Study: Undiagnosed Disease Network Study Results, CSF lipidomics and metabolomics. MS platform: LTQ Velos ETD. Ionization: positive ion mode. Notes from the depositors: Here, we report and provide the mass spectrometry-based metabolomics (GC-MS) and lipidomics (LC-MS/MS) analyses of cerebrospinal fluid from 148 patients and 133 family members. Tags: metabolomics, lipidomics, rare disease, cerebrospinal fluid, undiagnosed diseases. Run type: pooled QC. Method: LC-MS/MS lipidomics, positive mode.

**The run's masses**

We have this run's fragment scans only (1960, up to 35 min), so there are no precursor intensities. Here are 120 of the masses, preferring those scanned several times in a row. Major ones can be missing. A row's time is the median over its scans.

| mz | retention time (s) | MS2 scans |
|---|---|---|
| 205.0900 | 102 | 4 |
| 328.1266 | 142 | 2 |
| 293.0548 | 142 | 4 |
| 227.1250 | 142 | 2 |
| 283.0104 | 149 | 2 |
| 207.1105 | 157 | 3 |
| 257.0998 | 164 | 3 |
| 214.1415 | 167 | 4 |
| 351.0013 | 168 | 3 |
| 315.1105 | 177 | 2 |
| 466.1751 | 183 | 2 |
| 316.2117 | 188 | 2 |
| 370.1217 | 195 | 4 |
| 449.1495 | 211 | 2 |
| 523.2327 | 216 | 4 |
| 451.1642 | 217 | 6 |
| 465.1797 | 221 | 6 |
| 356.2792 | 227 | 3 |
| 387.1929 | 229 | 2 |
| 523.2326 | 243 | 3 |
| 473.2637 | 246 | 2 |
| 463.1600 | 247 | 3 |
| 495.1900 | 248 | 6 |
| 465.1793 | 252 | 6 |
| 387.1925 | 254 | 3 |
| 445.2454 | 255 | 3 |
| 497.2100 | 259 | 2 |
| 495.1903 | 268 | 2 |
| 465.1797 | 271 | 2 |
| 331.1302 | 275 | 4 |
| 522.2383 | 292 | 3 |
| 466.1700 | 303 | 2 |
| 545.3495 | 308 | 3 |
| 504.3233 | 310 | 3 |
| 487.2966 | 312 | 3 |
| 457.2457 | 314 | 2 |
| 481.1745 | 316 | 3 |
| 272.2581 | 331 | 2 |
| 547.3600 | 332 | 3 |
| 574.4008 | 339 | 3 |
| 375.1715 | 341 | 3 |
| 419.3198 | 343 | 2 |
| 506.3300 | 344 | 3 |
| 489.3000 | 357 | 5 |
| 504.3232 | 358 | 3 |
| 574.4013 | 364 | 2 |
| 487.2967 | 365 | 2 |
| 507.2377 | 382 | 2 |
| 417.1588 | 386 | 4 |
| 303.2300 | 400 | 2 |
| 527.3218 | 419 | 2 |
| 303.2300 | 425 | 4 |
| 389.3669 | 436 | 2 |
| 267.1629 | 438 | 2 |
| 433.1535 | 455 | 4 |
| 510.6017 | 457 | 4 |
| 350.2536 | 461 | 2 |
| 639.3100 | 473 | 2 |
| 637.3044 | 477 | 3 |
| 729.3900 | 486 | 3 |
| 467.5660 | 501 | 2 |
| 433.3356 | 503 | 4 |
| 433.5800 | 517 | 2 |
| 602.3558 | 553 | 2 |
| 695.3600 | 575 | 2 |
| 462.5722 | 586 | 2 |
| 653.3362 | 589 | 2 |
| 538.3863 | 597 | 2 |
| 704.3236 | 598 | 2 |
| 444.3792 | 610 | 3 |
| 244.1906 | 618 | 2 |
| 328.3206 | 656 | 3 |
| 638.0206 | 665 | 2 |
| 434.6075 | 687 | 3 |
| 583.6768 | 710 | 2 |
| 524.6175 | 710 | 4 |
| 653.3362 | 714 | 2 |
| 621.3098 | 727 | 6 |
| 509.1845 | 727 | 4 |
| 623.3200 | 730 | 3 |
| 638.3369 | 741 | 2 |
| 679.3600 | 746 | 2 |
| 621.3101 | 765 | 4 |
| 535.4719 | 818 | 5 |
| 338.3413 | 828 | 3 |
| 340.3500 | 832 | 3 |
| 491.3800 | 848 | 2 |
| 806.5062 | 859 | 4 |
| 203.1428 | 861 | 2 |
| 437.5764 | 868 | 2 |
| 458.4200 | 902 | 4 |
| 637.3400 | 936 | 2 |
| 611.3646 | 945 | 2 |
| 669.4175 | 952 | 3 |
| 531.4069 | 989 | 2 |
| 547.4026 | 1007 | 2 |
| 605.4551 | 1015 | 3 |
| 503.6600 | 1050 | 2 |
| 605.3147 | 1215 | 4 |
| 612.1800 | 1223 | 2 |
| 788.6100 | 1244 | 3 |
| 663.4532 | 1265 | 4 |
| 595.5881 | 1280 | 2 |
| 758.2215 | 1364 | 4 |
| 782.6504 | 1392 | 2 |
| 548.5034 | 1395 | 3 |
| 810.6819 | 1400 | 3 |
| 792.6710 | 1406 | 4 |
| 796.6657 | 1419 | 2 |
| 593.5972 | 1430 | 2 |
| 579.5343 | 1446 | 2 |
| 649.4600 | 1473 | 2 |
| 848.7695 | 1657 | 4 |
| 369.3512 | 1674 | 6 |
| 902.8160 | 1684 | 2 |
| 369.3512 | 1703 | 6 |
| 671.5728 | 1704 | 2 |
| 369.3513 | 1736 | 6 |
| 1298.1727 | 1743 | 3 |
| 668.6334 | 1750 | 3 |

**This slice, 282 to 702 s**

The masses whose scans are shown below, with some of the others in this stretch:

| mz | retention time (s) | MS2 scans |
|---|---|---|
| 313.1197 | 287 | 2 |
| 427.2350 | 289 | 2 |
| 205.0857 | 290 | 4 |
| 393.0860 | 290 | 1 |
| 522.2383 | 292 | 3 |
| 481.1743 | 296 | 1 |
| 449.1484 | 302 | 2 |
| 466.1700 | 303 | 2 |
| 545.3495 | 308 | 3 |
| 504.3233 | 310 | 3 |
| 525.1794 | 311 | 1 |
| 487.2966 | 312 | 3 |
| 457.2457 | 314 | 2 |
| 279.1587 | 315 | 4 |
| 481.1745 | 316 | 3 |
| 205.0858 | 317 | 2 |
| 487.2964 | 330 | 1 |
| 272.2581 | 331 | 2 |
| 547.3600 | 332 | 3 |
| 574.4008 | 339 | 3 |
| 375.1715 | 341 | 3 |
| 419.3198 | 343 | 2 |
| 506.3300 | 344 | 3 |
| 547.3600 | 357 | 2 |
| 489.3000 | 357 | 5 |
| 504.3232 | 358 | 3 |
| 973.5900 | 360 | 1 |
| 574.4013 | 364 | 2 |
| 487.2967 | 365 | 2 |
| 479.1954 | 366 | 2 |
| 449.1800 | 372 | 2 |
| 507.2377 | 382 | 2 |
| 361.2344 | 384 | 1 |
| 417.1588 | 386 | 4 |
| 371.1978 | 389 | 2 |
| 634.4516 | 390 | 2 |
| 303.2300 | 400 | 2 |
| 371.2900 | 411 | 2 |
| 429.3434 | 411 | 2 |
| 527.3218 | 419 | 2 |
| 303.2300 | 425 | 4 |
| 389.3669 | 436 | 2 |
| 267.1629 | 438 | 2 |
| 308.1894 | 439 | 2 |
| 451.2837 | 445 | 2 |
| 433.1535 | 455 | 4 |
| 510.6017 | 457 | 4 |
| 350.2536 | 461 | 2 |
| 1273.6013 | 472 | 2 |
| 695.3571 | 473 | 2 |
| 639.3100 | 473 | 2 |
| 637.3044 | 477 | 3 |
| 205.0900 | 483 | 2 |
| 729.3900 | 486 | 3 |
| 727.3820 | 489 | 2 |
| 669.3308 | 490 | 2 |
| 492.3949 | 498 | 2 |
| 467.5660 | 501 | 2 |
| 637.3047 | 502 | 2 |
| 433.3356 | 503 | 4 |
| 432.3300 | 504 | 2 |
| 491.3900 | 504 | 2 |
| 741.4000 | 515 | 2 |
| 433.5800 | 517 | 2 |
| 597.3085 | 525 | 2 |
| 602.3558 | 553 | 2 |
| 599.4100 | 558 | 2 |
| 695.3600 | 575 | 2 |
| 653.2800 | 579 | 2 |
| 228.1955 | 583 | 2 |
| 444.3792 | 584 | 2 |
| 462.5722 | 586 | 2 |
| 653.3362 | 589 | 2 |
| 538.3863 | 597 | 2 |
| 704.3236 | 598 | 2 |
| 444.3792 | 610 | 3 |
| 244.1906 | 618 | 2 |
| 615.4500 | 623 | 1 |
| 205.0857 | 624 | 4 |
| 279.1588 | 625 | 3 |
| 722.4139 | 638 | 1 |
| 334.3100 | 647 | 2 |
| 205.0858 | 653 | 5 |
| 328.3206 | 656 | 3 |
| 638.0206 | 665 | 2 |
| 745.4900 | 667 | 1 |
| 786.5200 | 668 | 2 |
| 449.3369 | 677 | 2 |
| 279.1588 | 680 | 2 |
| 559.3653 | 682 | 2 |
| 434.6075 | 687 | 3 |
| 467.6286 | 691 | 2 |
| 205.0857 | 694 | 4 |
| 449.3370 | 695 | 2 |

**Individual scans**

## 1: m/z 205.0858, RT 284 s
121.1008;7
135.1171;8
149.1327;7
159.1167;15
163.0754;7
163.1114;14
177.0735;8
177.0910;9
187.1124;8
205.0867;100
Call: Tentative composition C12H13O3+.

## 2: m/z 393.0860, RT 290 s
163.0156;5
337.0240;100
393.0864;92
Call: Losses from the precursor: C4H8 to 337.0240. Tentative formulas, best first: C15H23O8P2+, score 0.52; C20H19NaO5P+, score 0.15. Top candidate: [M+H]+ of C15H22O8P2. Assuming C15H23O8P2+: fragment formulas: 337.0240 C11H15O8P2+, 163.0156 C5H8O4P+.

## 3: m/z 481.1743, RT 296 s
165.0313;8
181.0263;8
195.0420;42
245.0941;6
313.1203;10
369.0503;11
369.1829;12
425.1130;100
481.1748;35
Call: Losses from the precursor: C4H8 to 425.1130. Tentative formulas, best first: C20H35O9P2+, score 0.44; C25H31NaO6P+, score 0.20.

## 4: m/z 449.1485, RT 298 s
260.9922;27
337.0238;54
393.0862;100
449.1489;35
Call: Losses from the precursor: C4H8 to 393.0862. Tentative formulas, best first: C19H31O8P2+, score 0.47; C24H27NaO5P+, score 0.11.

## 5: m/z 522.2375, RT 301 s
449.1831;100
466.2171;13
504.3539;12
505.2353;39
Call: Tentative composition C32H32N3O4+. A better scan would help confirm this.

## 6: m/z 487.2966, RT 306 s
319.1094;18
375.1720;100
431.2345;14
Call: Tentatively CC(C)(C)c1cc2c(c(C(C)(C)C)c1)OP(=O)(O)Oc1c(cc(C(C)(C)C)cc1C(C)(C)C)C2 (C29H43O4P, [M+H]+). (p = 0.54). Likely class: Organic phosphoric acids and derivatives.
Structure candidates for C29H43O4P [M+H]+, most likely first: CC(C)(C)c1cc2c(c(C(C)(C)C)c1)OP(=O)(O)Oc1c(cc(C(C)(C)C)cc1C(C)(C)C)C2 54% | CC(C)(C)c1ccc2c(C(C)(C)C)c1Cc1c(C(C)(C)C)ccc(c1C(C)(C)C)OP(=O)(O)O2 4% | COP1(=O)Oc2c(cc(C(C)(C)C)cc2C(C)(C)C)-c2cc(C(C)(C)C)cc(C(C)(C)C)c2O1 4% | CC(C)(C)c1cc2c(c(C(C)(C)C)c1)Cc1c(cc(C(C)(C)C)cc1C(C)(C)C)OP(=O)(O)O2 4% | other 34%
Peak formulas, by exact mass: 319.1094 = C17H20O4P+ loss of C12H24 | 375.1720 = C21H28O4P+ loss of C8H16 | 431.2345 = C25H36O4P+ loss of C4H8

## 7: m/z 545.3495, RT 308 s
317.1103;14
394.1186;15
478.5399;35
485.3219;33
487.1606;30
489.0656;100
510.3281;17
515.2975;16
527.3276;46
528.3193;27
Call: Tentative composition C31H50N2O4P+. This ion alone may not settle the call. Much of the strong signal is not assigned to this ion.

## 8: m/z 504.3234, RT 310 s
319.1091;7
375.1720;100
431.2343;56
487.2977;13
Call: Appears at about the same time as scan 6, and together they fit one molecule, C29H43O4P, as [M+H]+ there and [M+NH4]+ here. The ion is then C29H47NO4P+.
Structure candidates for C29H43O4P [M+NH4]+, most likely first: CC(C)(C)c1cc2c(c(C(C)(C)C)c1)OP(=O)(O)Oc1c(cc(C(C)(C)C)cc1C(C)(C)C)C2 47% | other 53%
Peak formulas, by exact mass: 319.1091 = C17H20O4P+ loss of C12H27N | 375.1720 = C21H28O4P+ loss of C8H19N | 431.2343 = C25H36O4P+ loss of C4H11N | 487.2977 = C29H44O4P+ loss of NH3

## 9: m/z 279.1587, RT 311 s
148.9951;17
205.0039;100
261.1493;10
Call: Ion formula C16H23O4+; adduct and structure open. A better scan would help confirm this. Much of the strong signal is not assigned to this ion.

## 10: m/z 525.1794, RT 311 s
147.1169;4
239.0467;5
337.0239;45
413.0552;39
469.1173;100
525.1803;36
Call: Tentative composition C25H35O8P2+. (p = 0.67).
Structure candidates for C25H34O8P2 [M+H]+, most likely first: CC(C)(C)c1ccc(OP2(=O)OCC3(COP(=O)(Oc4ccccc4)OC3)CO2)c(C(C)(C)C)c1 (in silico) 13% | other 87%
Peak formulas, by exact mass: 147.1169 = C11H15+ | 239.0467 = C11H12O4P+ | 337.0239 = C11H15O8P2+ loss of C14H20 | 413.0552 = C17H19O8P2+ loss of C8H16 | 469.1173 = C21H27O8P2+ loss of C4H8 | 525.1803 = C25H35O8P2+ (precursor)

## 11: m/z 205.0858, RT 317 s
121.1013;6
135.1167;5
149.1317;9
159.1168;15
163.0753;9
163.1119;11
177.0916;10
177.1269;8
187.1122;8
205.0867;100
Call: Tentative composition C12H13O3+. A better scan would help confirm this.

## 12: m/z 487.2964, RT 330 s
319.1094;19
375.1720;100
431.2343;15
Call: Tentatively CC(C)(C)c1cc2c(c(C(C)(C)C)c1)OP(=O)(O)Oc1c(cc(C(C)(C)C)cc1C(C)(C)C)C2 (C29H43O4P, [M+H]+). (p = 0.54). Likely class: Organic phosphoric acids and derivatives.
Structure candidates for C29H43O4P [M+H]+, most likely first: CC(C)(C)c1cc2c(c(C(C)(C)C)c1)OP(=O)(O)Oc1c(cc(C(C)(C)C)cc1C(C)(C)C)C2 54% | CC(C)(C)c1ccc2c(C(C)(C)C)c1Cc1c(C(C)(C)C)ccc(c1C(C)(C)C)OP(=O)(O)O2 4% | COP1(=O)Oc2c(cc(C(C)(C)C)cc2C(C)(C)C)-c2cc(C(C)(C)C)cc(C(C)(C)C)c2O1 4% | CC(C)(C)c1cc2c(c(C(C)(C)C)c1)Cc1c(cc(C(C)(C)C)cc1C(C)(C)C)OP(=O)(O)O2 4% | other 34%
Peak formulas, by exact mass: 319.1094 = C17H20O4P+ loss of C12H24 | 375.1720 = C21H28O4P+ loss of C8H16 | 431.2343 = C25H36O4P+ loss of C4H8

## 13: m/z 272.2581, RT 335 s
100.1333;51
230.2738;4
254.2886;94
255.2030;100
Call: Ion formula C16H34NO2+; adduct and structure open. A better scan would help confirm this.

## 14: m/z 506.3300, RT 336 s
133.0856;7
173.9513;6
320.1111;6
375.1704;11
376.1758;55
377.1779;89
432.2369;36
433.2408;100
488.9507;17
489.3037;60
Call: Tentative composition C29H47NO4P+. What was isolated is the M+2 isotope of that ion.

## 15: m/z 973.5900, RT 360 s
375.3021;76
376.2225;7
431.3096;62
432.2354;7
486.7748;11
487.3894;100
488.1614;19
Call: Tentative composition C58H87O8P2+. A better scan would help confirm this. (p = 0.66).
Peak formulas, by exact mass: 375.3021 = C21H44O3P+ | 487.3894 = C28H56O4P+

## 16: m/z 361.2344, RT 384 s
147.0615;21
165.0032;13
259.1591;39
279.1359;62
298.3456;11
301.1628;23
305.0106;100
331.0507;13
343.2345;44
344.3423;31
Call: Tentative composition C20H34NaO4+. This ion alone may not settle the call.

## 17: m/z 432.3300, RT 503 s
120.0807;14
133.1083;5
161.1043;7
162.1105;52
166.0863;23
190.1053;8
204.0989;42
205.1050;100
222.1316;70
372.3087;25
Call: Losses from the precursor: C2H4O2 to 372.3087. By mass alone: 120.0807 C8H10N+.

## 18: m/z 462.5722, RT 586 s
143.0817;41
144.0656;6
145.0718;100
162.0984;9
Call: By mass alone: 144.0656 C6H10NO3+, 143.0817 C6H11N2O2+.

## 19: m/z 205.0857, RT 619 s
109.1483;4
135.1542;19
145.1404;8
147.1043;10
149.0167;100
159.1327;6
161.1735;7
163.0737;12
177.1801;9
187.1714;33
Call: Tentative composition C12H13O3+. A better scan would help confirm this. Much of the strong signal is not assigned to this ion.

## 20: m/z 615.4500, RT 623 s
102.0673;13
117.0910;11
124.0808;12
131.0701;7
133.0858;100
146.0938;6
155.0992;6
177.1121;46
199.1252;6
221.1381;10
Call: By mass alone: 133.0858 C6H13O3+, 131.0701 C6H11O3+, 117.0910 C6H13O2+.

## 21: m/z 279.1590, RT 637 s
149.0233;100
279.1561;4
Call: Likely formula C16H22O4 ([M+H]+, ion C16H23O4+). (p = 0.75). Likely class: Benzene and substituted derivatives.
Structure candidates for C16H22O4 [M+H]+, most likely first: Dibutyl phthalate, CCCCOC(=O)c1ccccc1C(=O)OCCCC 35% | Diisobutyl phthalate, CC(C)COC(=O)c1ccccc1C(=O)OCC(C)C 8% | Octyl hydrogen phthalate, CCCCCCCCOC(=O)c1ccccc1C(=O)O 6% | other 51%
Peak formulas, by exact mass: 149.0233 = C8H5O3+ loss of C8H18O | 279.1561 = C16H23O4+ (precursor)

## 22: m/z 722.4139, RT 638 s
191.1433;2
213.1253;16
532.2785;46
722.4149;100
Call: Tentatively Antioxidant TH-1790, Cc1cc(C(C)(C)C)c(O)c(C)c1Cn1c(=O)n(Cc2c(C)cc(C(C)(C)C)c(O)c2C)c(=O)n(Cc2c(C)cc(C(C)(C)C)c(O)c2C)c1=O (C42H57N3O6, [M+Na]+). (p = 0.57). Likely class: Benzene and substituted derivatives.
Structure candidates for C42H57N3O6 [M+Na]+, most likely first: Antioxidant TH-1790, Cc1cc(C(C)(C)C)c(O)c(C)c1Cn1c(=O)n(Cc2c(C)cc(C(C)(C)C)c(O)c2C)c(=O)n(Cc2c(C)cc(C(C)(C)C)c(O)c2C)c1=O 57% | CCc1cc(Cn2c(=O)n(Cc3cc(CC)c(O)c(C(C)(C)C)c3)c(=O)n(Cc3cc(CC)c(O)c(C(C)(C)C)c3)c2=O)cc(C(C)(C)C)c1O 4% | CC(C)c1cc(Cn2c(=O)n(Cc3cc(C(C)C)c(O)c(C(C)C)c3)c(=O)n(Cc3cc(C(C)C)c(O)c(C(C)C)c3)c2=O)cc(C(C)C)c1O 4% | other 35%
Peak formulas, by exact mass: 191.1433 = C13H19O+ | 213.1253 = C13H18NaO+ | 722.4149 = C42H57N3NaO6+ (precursor)

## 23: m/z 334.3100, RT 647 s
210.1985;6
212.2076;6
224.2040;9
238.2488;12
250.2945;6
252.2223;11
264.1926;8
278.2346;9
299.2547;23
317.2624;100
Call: Tentative composition C22H40NO+. Much of the strong signal is not assigned to this ion.

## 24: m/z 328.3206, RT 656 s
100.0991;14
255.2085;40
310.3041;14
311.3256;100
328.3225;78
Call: Tentative composition C20H42NO2+. Much of the strong signal is not assigned to this ion.

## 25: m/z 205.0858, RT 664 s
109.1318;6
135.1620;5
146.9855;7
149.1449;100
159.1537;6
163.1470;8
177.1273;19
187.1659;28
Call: Tentative composition C12H13O3+. A better scan would help confirm this. Much of the strong signal is not assigned to this ion.

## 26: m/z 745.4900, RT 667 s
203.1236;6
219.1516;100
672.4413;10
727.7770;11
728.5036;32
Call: Tentative composition C44H65N4O6+. This ion alone may not settle the call. Much of the strong signal is not assigned to this ion.

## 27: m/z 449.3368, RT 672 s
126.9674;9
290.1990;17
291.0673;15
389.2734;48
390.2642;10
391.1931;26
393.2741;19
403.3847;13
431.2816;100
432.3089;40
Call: Tentative composition C26H45N2O4+.

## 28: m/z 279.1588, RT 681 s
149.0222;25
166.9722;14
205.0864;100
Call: Tentatively Dibutyl phthalate, CCCCOC(=O)c1ccccc1C(=O)OCCCC or a related isomer (C16H22O4, [M+H]+). (p = 0.61). Likely class: Benzene and substituted derivatives.
Peak formulas, by exact mass: 205.0864 = C12H13O3+ loss of C4H10O

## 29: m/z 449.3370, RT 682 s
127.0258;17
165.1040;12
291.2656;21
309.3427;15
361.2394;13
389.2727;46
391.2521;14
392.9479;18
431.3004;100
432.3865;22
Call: Tentative composition C26H45N2O4+. A better scan would help confirm this.

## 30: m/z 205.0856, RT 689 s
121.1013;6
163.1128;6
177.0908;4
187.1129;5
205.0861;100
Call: Tentative composition C12H13O3+.

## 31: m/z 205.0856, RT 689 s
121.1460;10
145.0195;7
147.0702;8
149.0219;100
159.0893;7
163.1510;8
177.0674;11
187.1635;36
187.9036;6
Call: Ion formula C12H13O3+; adduct and structure open. A better scan would help confirm this.

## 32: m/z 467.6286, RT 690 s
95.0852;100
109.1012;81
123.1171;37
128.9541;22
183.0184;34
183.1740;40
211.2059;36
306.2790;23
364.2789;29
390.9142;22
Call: By mass alone: 123.1171 C9H15+, 109.1012 C8H13+, 95.0852 C7H11+.

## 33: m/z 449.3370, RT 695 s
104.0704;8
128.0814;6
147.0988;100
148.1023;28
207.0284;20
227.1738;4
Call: Tentative composition C26H45N2O4+. A better scan would help confirm this. Much of the strong signal is not assigned to this ion.

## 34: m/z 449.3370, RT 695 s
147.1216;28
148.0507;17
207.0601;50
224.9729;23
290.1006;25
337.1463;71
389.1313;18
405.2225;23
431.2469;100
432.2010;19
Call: Tentative composition C26H45N2O4+. A better scan would help confirm this. Much of the strong signal is not assigned to this ion.

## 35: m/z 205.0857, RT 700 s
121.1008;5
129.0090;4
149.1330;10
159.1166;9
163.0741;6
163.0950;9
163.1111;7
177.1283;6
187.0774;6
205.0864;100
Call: Tentative composition C12H13O3+.

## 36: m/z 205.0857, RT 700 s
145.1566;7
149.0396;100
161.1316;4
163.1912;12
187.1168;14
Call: Tentative composition C12H13O3+. A better scan would help confirm this.

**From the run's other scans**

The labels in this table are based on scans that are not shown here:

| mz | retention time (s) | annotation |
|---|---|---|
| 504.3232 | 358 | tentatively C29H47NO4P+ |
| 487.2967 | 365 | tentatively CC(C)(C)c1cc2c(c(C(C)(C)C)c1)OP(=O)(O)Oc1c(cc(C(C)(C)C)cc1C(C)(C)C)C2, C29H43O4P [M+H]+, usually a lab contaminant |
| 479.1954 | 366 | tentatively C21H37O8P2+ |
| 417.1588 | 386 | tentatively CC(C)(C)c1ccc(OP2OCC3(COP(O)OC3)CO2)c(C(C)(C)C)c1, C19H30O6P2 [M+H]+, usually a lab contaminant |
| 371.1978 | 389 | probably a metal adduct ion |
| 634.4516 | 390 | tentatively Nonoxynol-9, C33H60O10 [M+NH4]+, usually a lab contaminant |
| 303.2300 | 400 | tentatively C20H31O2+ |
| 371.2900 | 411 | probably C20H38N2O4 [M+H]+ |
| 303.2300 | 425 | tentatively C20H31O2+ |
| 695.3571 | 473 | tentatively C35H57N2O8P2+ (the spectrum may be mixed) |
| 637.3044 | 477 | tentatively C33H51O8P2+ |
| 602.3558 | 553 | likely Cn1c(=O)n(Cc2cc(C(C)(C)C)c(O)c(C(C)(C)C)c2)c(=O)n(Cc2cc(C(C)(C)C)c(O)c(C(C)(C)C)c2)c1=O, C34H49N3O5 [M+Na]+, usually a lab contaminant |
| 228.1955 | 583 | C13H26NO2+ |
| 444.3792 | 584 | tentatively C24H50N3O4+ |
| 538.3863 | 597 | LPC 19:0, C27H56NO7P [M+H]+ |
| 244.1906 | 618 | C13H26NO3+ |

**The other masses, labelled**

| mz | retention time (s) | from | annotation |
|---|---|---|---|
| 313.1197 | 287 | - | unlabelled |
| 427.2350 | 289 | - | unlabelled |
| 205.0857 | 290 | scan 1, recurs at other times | tentatively C12H13O3+ (perhaps background, or a peak's tail) |
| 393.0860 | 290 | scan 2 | unlabelled |
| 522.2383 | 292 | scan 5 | tentatively C32H32N3O4+ |
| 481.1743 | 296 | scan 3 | unlabelled |
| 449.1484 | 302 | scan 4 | unlabelled |
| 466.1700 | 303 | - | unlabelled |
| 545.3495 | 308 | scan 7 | tentatively C31H50N2O4P+ (the spectrum may be mixed) |
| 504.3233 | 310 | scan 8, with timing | probably [M+NH4]+ of the molecule that gives 487.2966 (C29H43O4P), usually a lab contaminant |
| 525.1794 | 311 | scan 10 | tentatively C25H35O8P2+ |
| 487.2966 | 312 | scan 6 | tentatively CC(C)(C)c1cc2c(c(C(C)(C)C)c1)OP(=O)(O)Oc1c(cc(C(C)(C)C)cc1C(C)(C)C)C2, C29H43O4P [M+H]+, usually a lab contaminant |
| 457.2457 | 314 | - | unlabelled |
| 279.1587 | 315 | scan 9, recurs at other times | probably C16H23O4+ (the spectrum may be mixed) (perhaps background, or a peak's tail) |
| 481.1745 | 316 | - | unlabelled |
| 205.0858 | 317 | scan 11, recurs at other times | tentatively C12H13O3+ (perhaps background, or a peak's tail) |
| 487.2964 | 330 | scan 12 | tentatively CC(C)(C)c1cc2c(c(C(C)(C)C)c1)OP(=O)(O)Oc1c(cc(C(C)(C)C)cc1C(C)(C)C)C2, C29H43O4P [M+H]+, usually a lab contaminant |
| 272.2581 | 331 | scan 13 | probably C16H34NO2+ |
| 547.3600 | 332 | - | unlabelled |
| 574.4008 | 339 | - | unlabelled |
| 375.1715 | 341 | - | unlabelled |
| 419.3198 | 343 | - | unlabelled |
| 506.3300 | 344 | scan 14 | perhaps an isotope peak of C29H47NO4P+ |
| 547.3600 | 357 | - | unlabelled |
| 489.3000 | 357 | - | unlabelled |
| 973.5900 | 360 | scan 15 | tentatively C58H87O8P2+ |
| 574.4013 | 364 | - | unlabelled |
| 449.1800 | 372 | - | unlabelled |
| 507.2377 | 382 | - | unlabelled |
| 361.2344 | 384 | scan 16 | tentatively C20H34NaO4+ |
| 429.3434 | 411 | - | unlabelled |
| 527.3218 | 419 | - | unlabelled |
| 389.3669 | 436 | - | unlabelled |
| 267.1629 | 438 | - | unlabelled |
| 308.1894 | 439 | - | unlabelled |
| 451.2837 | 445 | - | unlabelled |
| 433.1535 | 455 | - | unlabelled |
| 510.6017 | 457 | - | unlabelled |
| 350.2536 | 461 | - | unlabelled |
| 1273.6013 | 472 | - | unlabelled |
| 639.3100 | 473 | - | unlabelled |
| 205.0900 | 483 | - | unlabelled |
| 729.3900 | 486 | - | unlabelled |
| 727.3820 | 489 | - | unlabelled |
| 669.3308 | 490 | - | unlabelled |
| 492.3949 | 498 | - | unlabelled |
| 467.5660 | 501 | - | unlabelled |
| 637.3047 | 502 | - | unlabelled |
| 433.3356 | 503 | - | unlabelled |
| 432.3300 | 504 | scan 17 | unlabelled |
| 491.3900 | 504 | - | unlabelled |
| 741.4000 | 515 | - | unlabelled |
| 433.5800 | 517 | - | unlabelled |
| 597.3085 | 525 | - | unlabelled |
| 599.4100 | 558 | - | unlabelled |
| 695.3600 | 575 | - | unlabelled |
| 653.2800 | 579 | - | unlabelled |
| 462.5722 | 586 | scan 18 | unlabelled |
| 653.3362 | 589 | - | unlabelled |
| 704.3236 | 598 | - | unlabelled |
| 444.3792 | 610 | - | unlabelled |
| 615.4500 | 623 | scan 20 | unlabelled |
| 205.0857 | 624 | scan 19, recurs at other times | tentatively C12H13O3+ (the spectrum may be mixed) (perhaps background, or a peak's tail) |
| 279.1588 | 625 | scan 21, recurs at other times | probably C16H22O4 [M+H]+ (perhaps background, or a peak's tail) |
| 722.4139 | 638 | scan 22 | tentatively Antioxidant TH-1790, C42H57N3O6 [M+Na]+, usually a lab contaminant |
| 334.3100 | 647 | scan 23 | tentatively C22H40NO+ (the spectrum may be mixed) |
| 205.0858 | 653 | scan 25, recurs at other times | tentatively C12H13O3+ (the spectrum may be mixed) (perhaps background, or a peak's tail) |
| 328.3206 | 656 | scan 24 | tentatively C20H42NO2+ (the spectrum may be mixed) |
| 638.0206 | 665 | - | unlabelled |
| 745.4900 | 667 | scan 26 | tentatively C44H65N4O6+ (the spectrum may be mixed) |
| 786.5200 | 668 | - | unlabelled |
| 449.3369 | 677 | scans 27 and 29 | tentatively C26H45N2O4+ |
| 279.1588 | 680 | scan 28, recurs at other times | tentatively Dibutyl phthalate or an isomer, C16H22O4 [M+H]+, usually a lab contaminant (perhaps background, or a peak's tail) |
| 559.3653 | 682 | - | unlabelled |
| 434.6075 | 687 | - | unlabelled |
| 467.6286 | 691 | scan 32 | unlabelled |
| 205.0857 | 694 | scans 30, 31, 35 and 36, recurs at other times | tentatively C12H13O3+ (perhaps background, or a peak's tail) |
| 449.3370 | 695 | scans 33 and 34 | tentatively C26H45N2O4+ (the spectrum may be mixed) |

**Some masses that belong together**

- At 312 s, 2 masses probably come from one molecule, tentatively CC(C)(C)c1cc2c(c(C(C)(C)C)c1)OP(=O)(O)Oc1c(cc(C(C)(C)C)cc1C(C)(C)C)C2 (C29H43O4P), usually a lab contaminant: 487.2966 [M+H]+ and 504.3233 [M+NH4]+.